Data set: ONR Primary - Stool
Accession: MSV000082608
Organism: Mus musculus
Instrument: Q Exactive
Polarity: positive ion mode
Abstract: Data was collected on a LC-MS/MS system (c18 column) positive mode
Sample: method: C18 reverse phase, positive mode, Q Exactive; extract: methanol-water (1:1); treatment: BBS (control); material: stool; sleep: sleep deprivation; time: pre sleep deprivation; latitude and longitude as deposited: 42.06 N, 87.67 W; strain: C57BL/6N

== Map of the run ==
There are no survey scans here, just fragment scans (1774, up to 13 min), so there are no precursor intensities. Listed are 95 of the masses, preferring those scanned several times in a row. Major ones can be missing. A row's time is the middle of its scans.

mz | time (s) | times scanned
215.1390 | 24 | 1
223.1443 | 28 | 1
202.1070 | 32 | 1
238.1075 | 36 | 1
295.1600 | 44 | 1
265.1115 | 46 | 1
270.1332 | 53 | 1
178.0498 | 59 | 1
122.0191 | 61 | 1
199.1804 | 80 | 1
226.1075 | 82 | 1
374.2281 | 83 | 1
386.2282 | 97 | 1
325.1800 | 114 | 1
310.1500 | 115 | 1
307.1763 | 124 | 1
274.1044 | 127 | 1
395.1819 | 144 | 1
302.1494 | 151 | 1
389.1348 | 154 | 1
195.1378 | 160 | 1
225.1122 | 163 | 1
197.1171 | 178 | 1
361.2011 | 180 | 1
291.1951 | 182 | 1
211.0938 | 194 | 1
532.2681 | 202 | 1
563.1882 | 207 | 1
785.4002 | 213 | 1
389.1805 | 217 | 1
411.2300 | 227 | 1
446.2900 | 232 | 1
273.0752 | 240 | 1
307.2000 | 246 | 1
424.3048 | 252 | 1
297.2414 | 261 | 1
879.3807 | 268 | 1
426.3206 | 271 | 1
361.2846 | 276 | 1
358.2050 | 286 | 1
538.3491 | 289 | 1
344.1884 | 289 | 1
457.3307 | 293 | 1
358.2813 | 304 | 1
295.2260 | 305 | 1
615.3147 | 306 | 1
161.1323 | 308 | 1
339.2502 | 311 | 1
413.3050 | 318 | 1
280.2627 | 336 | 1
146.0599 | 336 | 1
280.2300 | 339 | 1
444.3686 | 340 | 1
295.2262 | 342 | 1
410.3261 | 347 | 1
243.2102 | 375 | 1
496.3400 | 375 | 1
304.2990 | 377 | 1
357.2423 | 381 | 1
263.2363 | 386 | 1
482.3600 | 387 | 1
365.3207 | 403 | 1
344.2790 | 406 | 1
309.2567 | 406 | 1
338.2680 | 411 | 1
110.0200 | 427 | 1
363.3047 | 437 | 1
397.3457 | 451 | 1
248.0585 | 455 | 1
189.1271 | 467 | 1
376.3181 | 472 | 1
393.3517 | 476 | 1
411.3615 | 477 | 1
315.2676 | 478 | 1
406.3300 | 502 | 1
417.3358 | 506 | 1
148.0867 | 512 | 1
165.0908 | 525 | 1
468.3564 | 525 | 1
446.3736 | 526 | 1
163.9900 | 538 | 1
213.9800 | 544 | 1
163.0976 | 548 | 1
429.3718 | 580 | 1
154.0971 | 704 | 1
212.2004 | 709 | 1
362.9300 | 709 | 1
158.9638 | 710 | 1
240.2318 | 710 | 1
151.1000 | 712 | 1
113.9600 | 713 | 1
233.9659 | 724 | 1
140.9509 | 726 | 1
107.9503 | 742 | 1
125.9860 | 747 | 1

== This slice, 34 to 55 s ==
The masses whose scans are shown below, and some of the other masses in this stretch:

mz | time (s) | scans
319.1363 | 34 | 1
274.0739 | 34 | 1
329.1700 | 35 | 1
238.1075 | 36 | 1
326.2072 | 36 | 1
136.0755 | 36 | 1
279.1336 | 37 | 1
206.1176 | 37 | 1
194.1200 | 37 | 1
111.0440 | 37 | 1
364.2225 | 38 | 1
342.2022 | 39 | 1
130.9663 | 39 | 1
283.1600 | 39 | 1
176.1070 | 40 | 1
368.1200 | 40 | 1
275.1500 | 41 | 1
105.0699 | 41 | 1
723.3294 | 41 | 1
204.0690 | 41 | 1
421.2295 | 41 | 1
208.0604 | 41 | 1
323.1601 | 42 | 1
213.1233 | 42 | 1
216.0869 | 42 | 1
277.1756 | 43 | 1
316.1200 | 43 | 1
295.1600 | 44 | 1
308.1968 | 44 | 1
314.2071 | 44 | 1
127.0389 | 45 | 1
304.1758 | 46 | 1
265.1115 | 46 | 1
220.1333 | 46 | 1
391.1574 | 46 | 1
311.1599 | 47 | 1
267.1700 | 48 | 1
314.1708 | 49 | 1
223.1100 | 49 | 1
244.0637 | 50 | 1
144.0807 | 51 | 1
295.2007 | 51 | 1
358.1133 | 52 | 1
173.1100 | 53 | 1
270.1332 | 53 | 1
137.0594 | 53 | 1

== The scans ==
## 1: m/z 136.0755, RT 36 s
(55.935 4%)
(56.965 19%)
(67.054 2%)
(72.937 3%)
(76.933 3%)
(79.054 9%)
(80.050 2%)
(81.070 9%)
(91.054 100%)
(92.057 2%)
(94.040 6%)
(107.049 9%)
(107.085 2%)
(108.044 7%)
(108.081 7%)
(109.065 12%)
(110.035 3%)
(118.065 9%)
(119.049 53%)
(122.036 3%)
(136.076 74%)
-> Composition C8H10NO+; not identified further. Possibly formed in the source. (p = 1.00).
Assigned peaks: m/z 79.054 C6H7+ (loss of C2H3NO) | m/z 81.070 C6H9+ (loss of C2HNO) | m/z 91.054 C7H7+ (loss of CH3NO) | m/z 107.049 C7H7O+ (loss of CH3N) | m/z 108.044 C6H6NO+ (loss of C2H4) | m/z 108.081 C7H10N+ (loss of CO) | m/z 109.065 C7H9O+ (loss of HCN) | m/z 118.065 C8H8N+ (loss of H2O) | m/z 119.049 C8H7O+ (loss of NH3) | m/z 136.076 C8H10NO+ precursor

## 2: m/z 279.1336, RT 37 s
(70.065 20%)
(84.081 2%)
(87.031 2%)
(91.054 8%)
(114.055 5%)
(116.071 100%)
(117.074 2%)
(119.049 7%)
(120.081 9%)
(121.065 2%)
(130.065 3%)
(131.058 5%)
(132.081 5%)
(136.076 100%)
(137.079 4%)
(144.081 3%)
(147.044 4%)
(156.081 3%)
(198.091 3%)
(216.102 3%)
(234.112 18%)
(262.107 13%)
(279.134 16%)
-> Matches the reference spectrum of tyrosyl-proline. Formula C14H18N2O4, ion [M+H]+, structure c1cc(O)ccc1CC(N)C(=O)N1CCCC1C(=O)O. Compound class: Carboxylic acids and derivatives.
Assigned peaks: m/z 70.065 C4H8N+ pyrrolinium (proline/pyrrolidine immonium) | m/z 84.081 C5H10N+ | m/z 91.054 C7H7+ benzyl/tropylium | m/z 114.055 C5H8NO2+ from *N1CCCC1C(=O)O | m/z 116.071 C5H10NO2+ from *N1CCCC1C(=O)O | m/z 119.049 C8H7O+ | m/z 120.081 C8H10N+ phenylalanine immonium | m/z 121.065 C8H9O+ | m/z 130.065 C9H8N+ | m/z 132.081 C9H10N+ | m/z 136.076 C8H10NO+ tyrosine immonium | m/z 144.081 C10H10N+ | m/z 147.044 C9H7O2+ | m/z 156.081 C11H10N+ | m/z 198.091 C13H12NO+ | m/z 216.102 C13H14NO2+ (loss of CH5NO2) | m/z 234.112 C13H16NO3+ (loss of CH3NO) | m/z 262.107 C14H16NO4+ (loss of NH3) | m/z 279.134 C14H19N2O4+ precursor

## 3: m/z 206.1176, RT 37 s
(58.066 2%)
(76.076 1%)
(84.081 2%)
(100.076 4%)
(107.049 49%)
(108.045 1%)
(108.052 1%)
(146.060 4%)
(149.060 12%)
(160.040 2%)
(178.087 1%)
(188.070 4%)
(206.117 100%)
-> Composition C12H16NO2+; not identified further. (p = 0.99).
Assigned peaks: m/z 100.076 C5H10NO+ | m/z 107.049 C7H7O+ (loss of C5H9NO) | m/z 146.060 C9H8NO+ (loss of C3H8O) | m/z 149.060 C9H9O2+ (loss of C3H7N) | m/z 206.117 C12H16NO2+ precursor

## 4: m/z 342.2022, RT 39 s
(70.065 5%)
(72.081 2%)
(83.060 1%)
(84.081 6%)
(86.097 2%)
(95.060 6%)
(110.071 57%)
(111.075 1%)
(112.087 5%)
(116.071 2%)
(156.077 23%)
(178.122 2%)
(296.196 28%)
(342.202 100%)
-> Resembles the [M+H]+ spectrum of a known compound (CCCCCCCCC(=O)NC(Cc1c[nH]cn1)C(=O)O, m/z 296.1969); the precursor differs by +CH2O2. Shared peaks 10, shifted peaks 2. That gives C16H27N3O5 ([M+H]+). The formula is firmer than the structure.
Assigned peaks: m/z 70.065 C4H8N+ | m/z 72.081 C4H10N+ | m/z 83.060 C4H7N2+ | m/z 84.081 C5H10N+ | m/z 86.097 C5H12N+ | m/z 95.060 C5H7N2+ | m/z 110.071 C5H8N3+ | m/z 112.087 C5H10N3+ | m/z 116.071 C5H10NO2+ | m/z 156.077 C6H10N3O2+ | m/z 296.196 C15H26N3O3+ (loss of CH2O2) | m/z 342.202 C16H28N3O5+ precursor

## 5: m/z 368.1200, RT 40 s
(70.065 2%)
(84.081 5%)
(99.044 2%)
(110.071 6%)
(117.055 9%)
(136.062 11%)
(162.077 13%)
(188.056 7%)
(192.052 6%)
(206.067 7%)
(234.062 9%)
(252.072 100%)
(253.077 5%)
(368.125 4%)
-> Likely formula C14H17N5O7 ([M+H]+, ion C14H18N5O7+). (p = 1.00). Class: Purine nucleosides.
Assigned peaks: m/z 84.081 C5H10N+ | m/z 110.071 C5H8N3+ | m/z 117.055 C5H9O3+ | m/z 136.062 C5H6N5+ | m/z 162.077 C7H8N5+ | m/z 188.056 C8H6N5O+ | m/z 192.052 C7H6N5O2+ | m/z 206.067 C8H8N5O2+ | m/z 234.062 C9H8N5O3+ | m/z 252.072 C9H10N5O4+
Candidates for C14H17N5O7 [M+H]+, with the chance of each: O=C(O)CC(Nc1ncnc2c1ncn2C1CC(O)C(CO)O1)C(=O)O (in silico), p=0.21 | none of these, p=0.79

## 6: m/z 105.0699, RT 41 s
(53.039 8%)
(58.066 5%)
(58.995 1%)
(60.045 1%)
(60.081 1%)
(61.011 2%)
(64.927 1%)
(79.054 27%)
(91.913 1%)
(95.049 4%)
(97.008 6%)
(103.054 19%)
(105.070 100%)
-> Composition C8H9+; not identified further. (p = 1.00).
Assigned peaks: m/z 53.039 C4H5+ (loss of C4H4) | m/z 79.054 C6H7+ (loss of C2H2) | m/z 105.070 C8H9+ precursor

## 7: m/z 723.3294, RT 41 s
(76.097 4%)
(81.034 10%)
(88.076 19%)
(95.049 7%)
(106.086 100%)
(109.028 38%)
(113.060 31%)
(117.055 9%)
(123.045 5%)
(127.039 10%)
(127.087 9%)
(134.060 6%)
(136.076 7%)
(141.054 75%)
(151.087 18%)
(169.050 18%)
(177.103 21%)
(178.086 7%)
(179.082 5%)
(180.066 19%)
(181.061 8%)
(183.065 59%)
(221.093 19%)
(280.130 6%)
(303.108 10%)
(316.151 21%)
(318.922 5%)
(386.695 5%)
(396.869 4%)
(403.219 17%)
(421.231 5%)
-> Small ions: 151.087 C8H11N2O+, 141.054 C7H9O3+, 136.076 C8H10NO+, 127.087 C6H11N2O+, 127.039 C6H7O3+, 117.055 C5H9O3+, 113.060 C6H9O2+, 109.028 C6H5O2+, 106.086 C4H12NO2+, 95.049 C6H7O+, 88.076 C4H10NO+, 81.034 C5H5O+. No formula scored well. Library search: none.

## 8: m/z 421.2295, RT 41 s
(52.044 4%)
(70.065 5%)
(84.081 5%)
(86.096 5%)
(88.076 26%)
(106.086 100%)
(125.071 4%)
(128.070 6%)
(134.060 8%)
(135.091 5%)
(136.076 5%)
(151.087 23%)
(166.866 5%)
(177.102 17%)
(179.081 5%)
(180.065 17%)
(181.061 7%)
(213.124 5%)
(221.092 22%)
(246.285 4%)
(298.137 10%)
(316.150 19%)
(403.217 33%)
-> Small ions: 151.087 C8H11N2O+, 106.086 C4H12NO2+, 88.076 C4H10NO+, 84.081 C5H10N+. Formula candidates: C17H33N4O8+ 0.14. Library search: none.

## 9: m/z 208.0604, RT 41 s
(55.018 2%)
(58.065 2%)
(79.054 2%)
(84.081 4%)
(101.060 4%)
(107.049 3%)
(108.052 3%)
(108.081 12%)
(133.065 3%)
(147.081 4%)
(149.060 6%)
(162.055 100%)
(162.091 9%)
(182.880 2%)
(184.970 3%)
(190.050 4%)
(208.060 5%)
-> Likely formula C10H9NO4 ([M+H]+, ion C10H10NO4+). (p = 0.91).
Assigned peaks: m/z 108.081 C7H10N+ (loss of C3O4) | m/z 149.060 C9H9O2+ (loss of CHNO2) | m/z 162.055 C9H8NO2+ (loss of CH2O2) | m/z 190.050 C10H8NO3+ (loss of H2O) | m/z 208.060 C10H10NO4+ precursor

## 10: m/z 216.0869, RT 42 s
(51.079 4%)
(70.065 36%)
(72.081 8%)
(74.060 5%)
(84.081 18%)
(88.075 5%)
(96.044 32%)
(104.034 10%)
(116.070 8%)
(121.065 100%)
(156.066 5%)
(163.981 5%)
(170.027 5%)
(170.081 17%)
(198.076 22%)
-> Likely formula C9H13NO5 ([M+H]+, ion C9H14NO5+). (p = 0.84). Class: Carboxylic acids and derivatives.
Assigned peaks: m/z 70.065 C4H8N+ | m/z 72.081 C4H10N+ | m/z 74.060 C3H8NO+ | m/z 84.081 C5H10N+ | m/z 88.075 C4H10NO+ | m/z 96.044 C5H6NO+ | m/z 104.034 C3H6NO3+ | m/z 116.070 C5H10NO2+ | m/z 121.065 C8H9O+ (loss of CH5NO4) | m/z 156.066 C7H10NO3+ (loss of C2H4O2) | m/z 170.081 C8H12NO3+ (loss of CH2O2) | m/z 198.076 C9H12NO4+ (loss of H2O)
Candidates for C9H13NO5 [M+H]+, with the chance of each: Succinyl-L-proline, O=C(O)CCC(=O)N1CCCC1C(=O)O, p=0.17 | none of these, p=0.83

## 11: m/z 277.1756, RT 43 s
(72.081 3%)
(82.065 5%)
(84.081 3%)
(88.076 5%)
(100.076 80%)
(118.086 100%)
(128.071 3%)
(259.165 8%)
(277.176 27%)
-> Likely formula C12H24N2O5 ([M+H]+, ion C12H25N2O5+). (p = 1.00). Class: Carboxylic acids and derivatives.
Assigned peaks: m/z 82.065 C5H8N+ | m/z 88.076 C4H10NO+ | m/z 100.076 C5H10NO+ | m/z 118.086 C5H12NO2+ | m/z 259.165 C12H23N2O4+ (loss of H2O) | m/z 277.176 C12H25N2O5+ precursor

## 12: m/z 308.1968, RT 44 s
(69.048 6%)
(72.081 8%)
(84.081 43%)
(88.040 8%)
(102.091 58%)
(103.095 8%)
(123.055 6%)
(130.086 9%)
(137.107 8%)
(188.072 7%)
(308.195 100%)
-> Composition C16H26N3O3+; not identified further. (p = 0.92).
Assigned peaks: m/z 72.081 C4H10N+ | m/z 84.081 C5H10N+ | m/z 88.040 C3H6NO2+ | m/z 102.091 C5H12NO+ | m/z 123.055 C6H7N2O+ | m/z 130.086 C6H12NO2+ | m/z 137.107 C8H13N2+ | m/z 308.195 C16H26N3O3+ precursor

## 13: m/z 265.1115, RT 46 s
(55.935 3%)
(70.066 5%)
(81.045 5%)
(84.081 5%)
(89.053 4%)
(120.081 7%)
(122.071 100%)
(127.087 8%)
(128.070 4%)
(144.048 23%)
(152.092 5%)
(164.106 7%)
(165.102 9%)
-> Composition C12H17N4OS+; not identified further. (p = 0.99). Class: Diazines.
Assigned peaks: m/z 70.066 C4H8N+ | m/z 81.045 C4H5N2+ | m/z 84.081 C5H10N+ | m/z 120.081 C8H10N+ | m/z 122.071 C6H8N3+ | m/z 127.087 C6H11N2O+ | m/z 144.048 C6H10NOS+ | m/z 164.106 C10H14NO+ | m/z 165.102 C9H13N2O+

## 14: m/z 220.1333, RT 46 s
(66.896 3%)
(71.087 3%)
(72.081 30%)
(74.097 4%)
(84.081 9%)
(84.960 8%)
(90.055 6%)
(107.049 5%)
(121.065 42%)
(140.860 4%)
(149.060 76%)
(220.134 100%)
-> Composition C13H18NO2+; not identified further. (p = 1.00).
Assigned peaks: m/z 72.081 C4H10N+ | m/z 74.097 C4H12N+ | m/z 84.081 C5H10N+ | m/z 90.055 C3H8NO2+ | m/z 107.049 C7H7O+ | m/z 121.065 C8H9O+ (loss of C5H9NO) | m/z 149.060 C9H9O2+ (loss of C4H9N) | m/z 220.134 C13H18NO2+ precursor

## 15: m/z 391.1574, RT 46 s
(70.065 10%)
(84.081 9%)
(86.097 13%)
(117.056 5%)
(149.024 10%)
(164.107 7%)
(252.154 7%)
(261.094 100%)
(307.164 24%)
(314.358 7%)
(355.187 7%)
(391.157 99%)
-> Small ions: 164.107 C10H14NO+, 86.097 C5H12N+, 84.081 C5H10N+, 70.065 C4H8N+. No formula scored well. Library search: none.

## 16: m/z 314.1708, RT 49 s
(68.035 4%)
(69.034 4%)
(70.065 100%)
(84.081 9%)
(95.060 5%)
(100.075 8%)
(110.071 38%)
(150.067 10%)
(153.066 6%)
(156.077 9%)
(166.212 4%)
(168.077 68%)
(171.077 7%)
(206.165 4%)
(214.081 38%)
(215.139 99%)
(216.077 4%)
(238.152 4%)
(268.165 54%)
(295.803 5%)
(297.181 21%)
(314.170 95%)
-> Likely formula C14H23N3O5 ([M+H]+, ion C14H24N3O5+). (p = 0.85). Class: Carboxylic acids and derivatives.
Assigned peaks: m/z 69.034 C4H5O+ | m/z 70.065 C4H8N+ | m/z 84.081 C5H10N+ | m/z 95.060 C5H7N2+ | m/z 100.075 C5H10NO+ | m/z 110.071 C5H8N3+ | m/z 150.067 C7H8N3O+ | m/z 153.066 C7H9N2O2+ | m/z 156.077 C6H10N3O2+ | m/z 168.077 C7H10N3O2+ | m/z 171.077 C7H11N2O3+ | m/z 206.165 C12H20N3+ | m/z 214.081 C8H12N3O4+ | m/z 215.139 C10H19N2O3+ (loss of C4H5NO2) | m/z 216.077 C11H10N3O2+ | m/z 268.165 C13H22N3O3+ (loss of CH2O2) | m/z 314.170 C14H24N3O5+ precursor

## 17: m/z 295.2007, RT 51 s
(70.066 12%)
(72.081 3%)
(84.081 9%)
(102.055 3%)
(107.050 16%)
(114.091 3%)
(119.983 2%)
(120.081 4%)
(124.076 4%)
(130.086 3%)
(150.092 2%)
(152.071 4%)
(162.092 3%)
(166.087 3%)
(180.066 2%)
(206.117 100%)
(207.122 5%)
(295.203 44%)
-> Likely formula C16H26N2O3 ([M+H]+, ion C16H27N2O3+). (p = 0.72).
Assigned peaks: m/z 70.066 C4H8N+ | m/z 84.081 C5H10N+ | m/z 107.050 C7H7O+ | m/z 124.076 C7H10NO+ | m/z 206.117 C12H16NO2+ (loss of C4H11NO) | m/z 295.203 C16H27N2O3+ precursor

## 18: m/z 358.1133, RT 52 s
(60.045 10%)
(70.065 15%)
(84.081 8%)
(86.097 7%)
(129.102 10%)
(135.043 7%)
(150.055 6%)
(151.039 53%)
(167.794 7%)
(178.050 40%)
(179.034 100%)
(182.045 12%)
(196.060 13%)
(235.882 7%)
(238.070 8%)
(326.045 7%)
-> Composition C15H20NO9+; not identified further. (p = 1.00). Class: Carboxylic acids and derivatives.
Assigned peaks: m/z 60.045 C2H6NO+ | m/z 70.065 C4H8N+ | m/z 84.081 C5H10N+ | m/z 86.097 C5H12N+ | m/z 135.043 C8H7O2+ | m/z 150.055 C8H8NO2+ | m/z 151.039 C8H7O3+ | m/z 178.050 C9H8NO3+ | m/z 179.034 C9H7O4+ | m/z 182.045 C8H8NO4+ | m/z 196.060 C9H10NO4+ | m/z 238.070 C11H12NO5+

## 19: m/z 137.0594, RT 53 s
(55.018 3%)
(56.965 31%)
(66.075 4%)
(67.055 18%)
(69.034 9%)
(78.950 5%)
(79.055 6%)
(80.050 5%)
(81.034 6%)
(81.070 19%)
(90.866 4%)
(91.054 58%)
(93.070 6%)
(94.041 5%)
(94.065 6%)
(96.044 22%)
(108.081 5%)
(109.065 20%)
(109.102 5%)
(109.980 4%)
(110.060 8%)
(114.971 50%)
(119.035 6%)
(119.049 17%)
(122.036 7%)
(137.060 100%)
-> Composition C8H9O2+; not identified further. (p = 1.00).
Assigned peaks: m/z 55.018 C3H3O+ (loss of C5H6O) | m/z 67.055 C5H7+ (loss of C3H2O2) | m/z 69.034 C4H5O+ (loss of C4H4O) | m/z 79.055 C6H7+ (loss of C2H2O2) | m/z 81.034 C5H5O+ (loss of C3H4O) | m/z 81.070 C6H9+ (loss of C2O2) | m/z 91.054 C7H7+ (loss of CH2O2) | m/z 93.070 C7H9+ (loss of CO2) | m/z 109.065 C7H9O+ (loss of CO) | m/z 119.049 C8H7O+ (loss of H2O) | m/z 122.036 C7H6O2+• | m/z 137.060 C8H9O2+ precursor
Candidates for C8H8O2 [M+H]+, with the chance of each: Phenylacetic acid, O=C(O)Cc1ccccc1, p=0.13 | 5-[(E)-but-2-enylidene]furan-2-one, CC=CC=C1C=CC(=O)O1, p=0.03 | none of these, p=0.84

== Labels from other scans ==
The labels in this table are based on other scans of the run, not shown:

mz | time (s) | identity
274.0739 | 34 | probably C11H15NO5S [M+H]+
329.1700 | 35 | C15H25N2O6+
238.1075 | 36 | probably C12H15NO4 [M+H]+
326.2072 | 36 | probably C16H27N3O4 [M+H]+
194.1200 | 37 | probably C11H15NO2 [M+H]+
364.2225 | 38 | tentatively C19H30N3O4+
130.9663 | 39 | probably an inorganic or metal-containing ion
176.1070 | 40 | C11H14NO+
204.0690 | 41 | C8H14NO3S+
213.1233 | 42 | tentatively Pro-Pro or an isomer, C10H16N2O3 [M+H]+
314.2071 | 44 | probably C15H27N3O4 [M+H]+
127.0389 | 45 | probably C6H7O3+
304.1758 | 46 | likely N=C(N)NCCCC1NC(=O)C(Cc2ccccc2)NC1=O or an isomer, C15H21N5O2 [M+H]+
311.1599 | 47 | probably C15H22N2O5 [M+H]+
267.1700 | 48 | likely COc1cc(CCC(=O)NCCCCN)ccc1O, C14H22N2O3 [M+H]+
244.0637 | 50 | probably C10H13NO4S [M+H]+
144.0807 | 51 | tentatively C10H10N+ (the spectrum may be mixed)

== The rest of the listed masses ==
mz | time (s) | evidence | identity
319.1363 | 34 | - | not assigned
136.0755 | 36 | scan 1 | C8H10NO+
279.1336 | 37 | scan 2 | putatively tyrosyl-proline, C14H18N2O4 [M+H]+
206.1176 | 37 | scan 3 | C12H16NO2+
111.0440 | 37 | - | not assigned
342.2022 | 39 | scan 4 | probably C16H27N3O5 [M+H]+
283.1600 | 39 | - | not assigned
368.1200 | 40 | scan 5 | probably C14H17N5O7 [M+H]+
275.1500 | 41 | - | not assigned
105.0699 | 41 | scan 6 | C8H9+
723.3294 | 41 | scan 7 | not assigned
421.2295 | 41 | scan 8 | not assigned
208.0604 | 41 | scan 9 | probably C10H9NO4 [M+H]+
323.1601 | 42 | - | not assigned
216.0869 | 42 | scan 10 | probably C9H13NO5 [M+H]+
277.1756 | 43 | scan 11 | probably C12H24N2O5 [M+H]+
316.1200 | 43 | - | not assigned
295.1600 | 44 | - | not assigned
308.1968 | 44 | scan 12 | C16H26N3O3+
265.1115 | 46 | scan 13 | C12H17N4OS+
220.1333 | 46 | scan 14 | C13H18NO2+
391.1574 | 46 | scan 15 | not assigned
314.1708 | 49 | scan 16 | probably C14H23N3O5 [M+H]+
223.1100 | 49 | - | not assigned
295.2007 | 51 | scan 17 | probably C16H26N2O3 [M+H]+
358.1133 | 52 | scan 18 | C15H20NO9+
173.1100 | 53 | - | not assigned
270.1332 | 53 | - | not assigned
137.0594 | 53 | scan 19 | C8H9O2+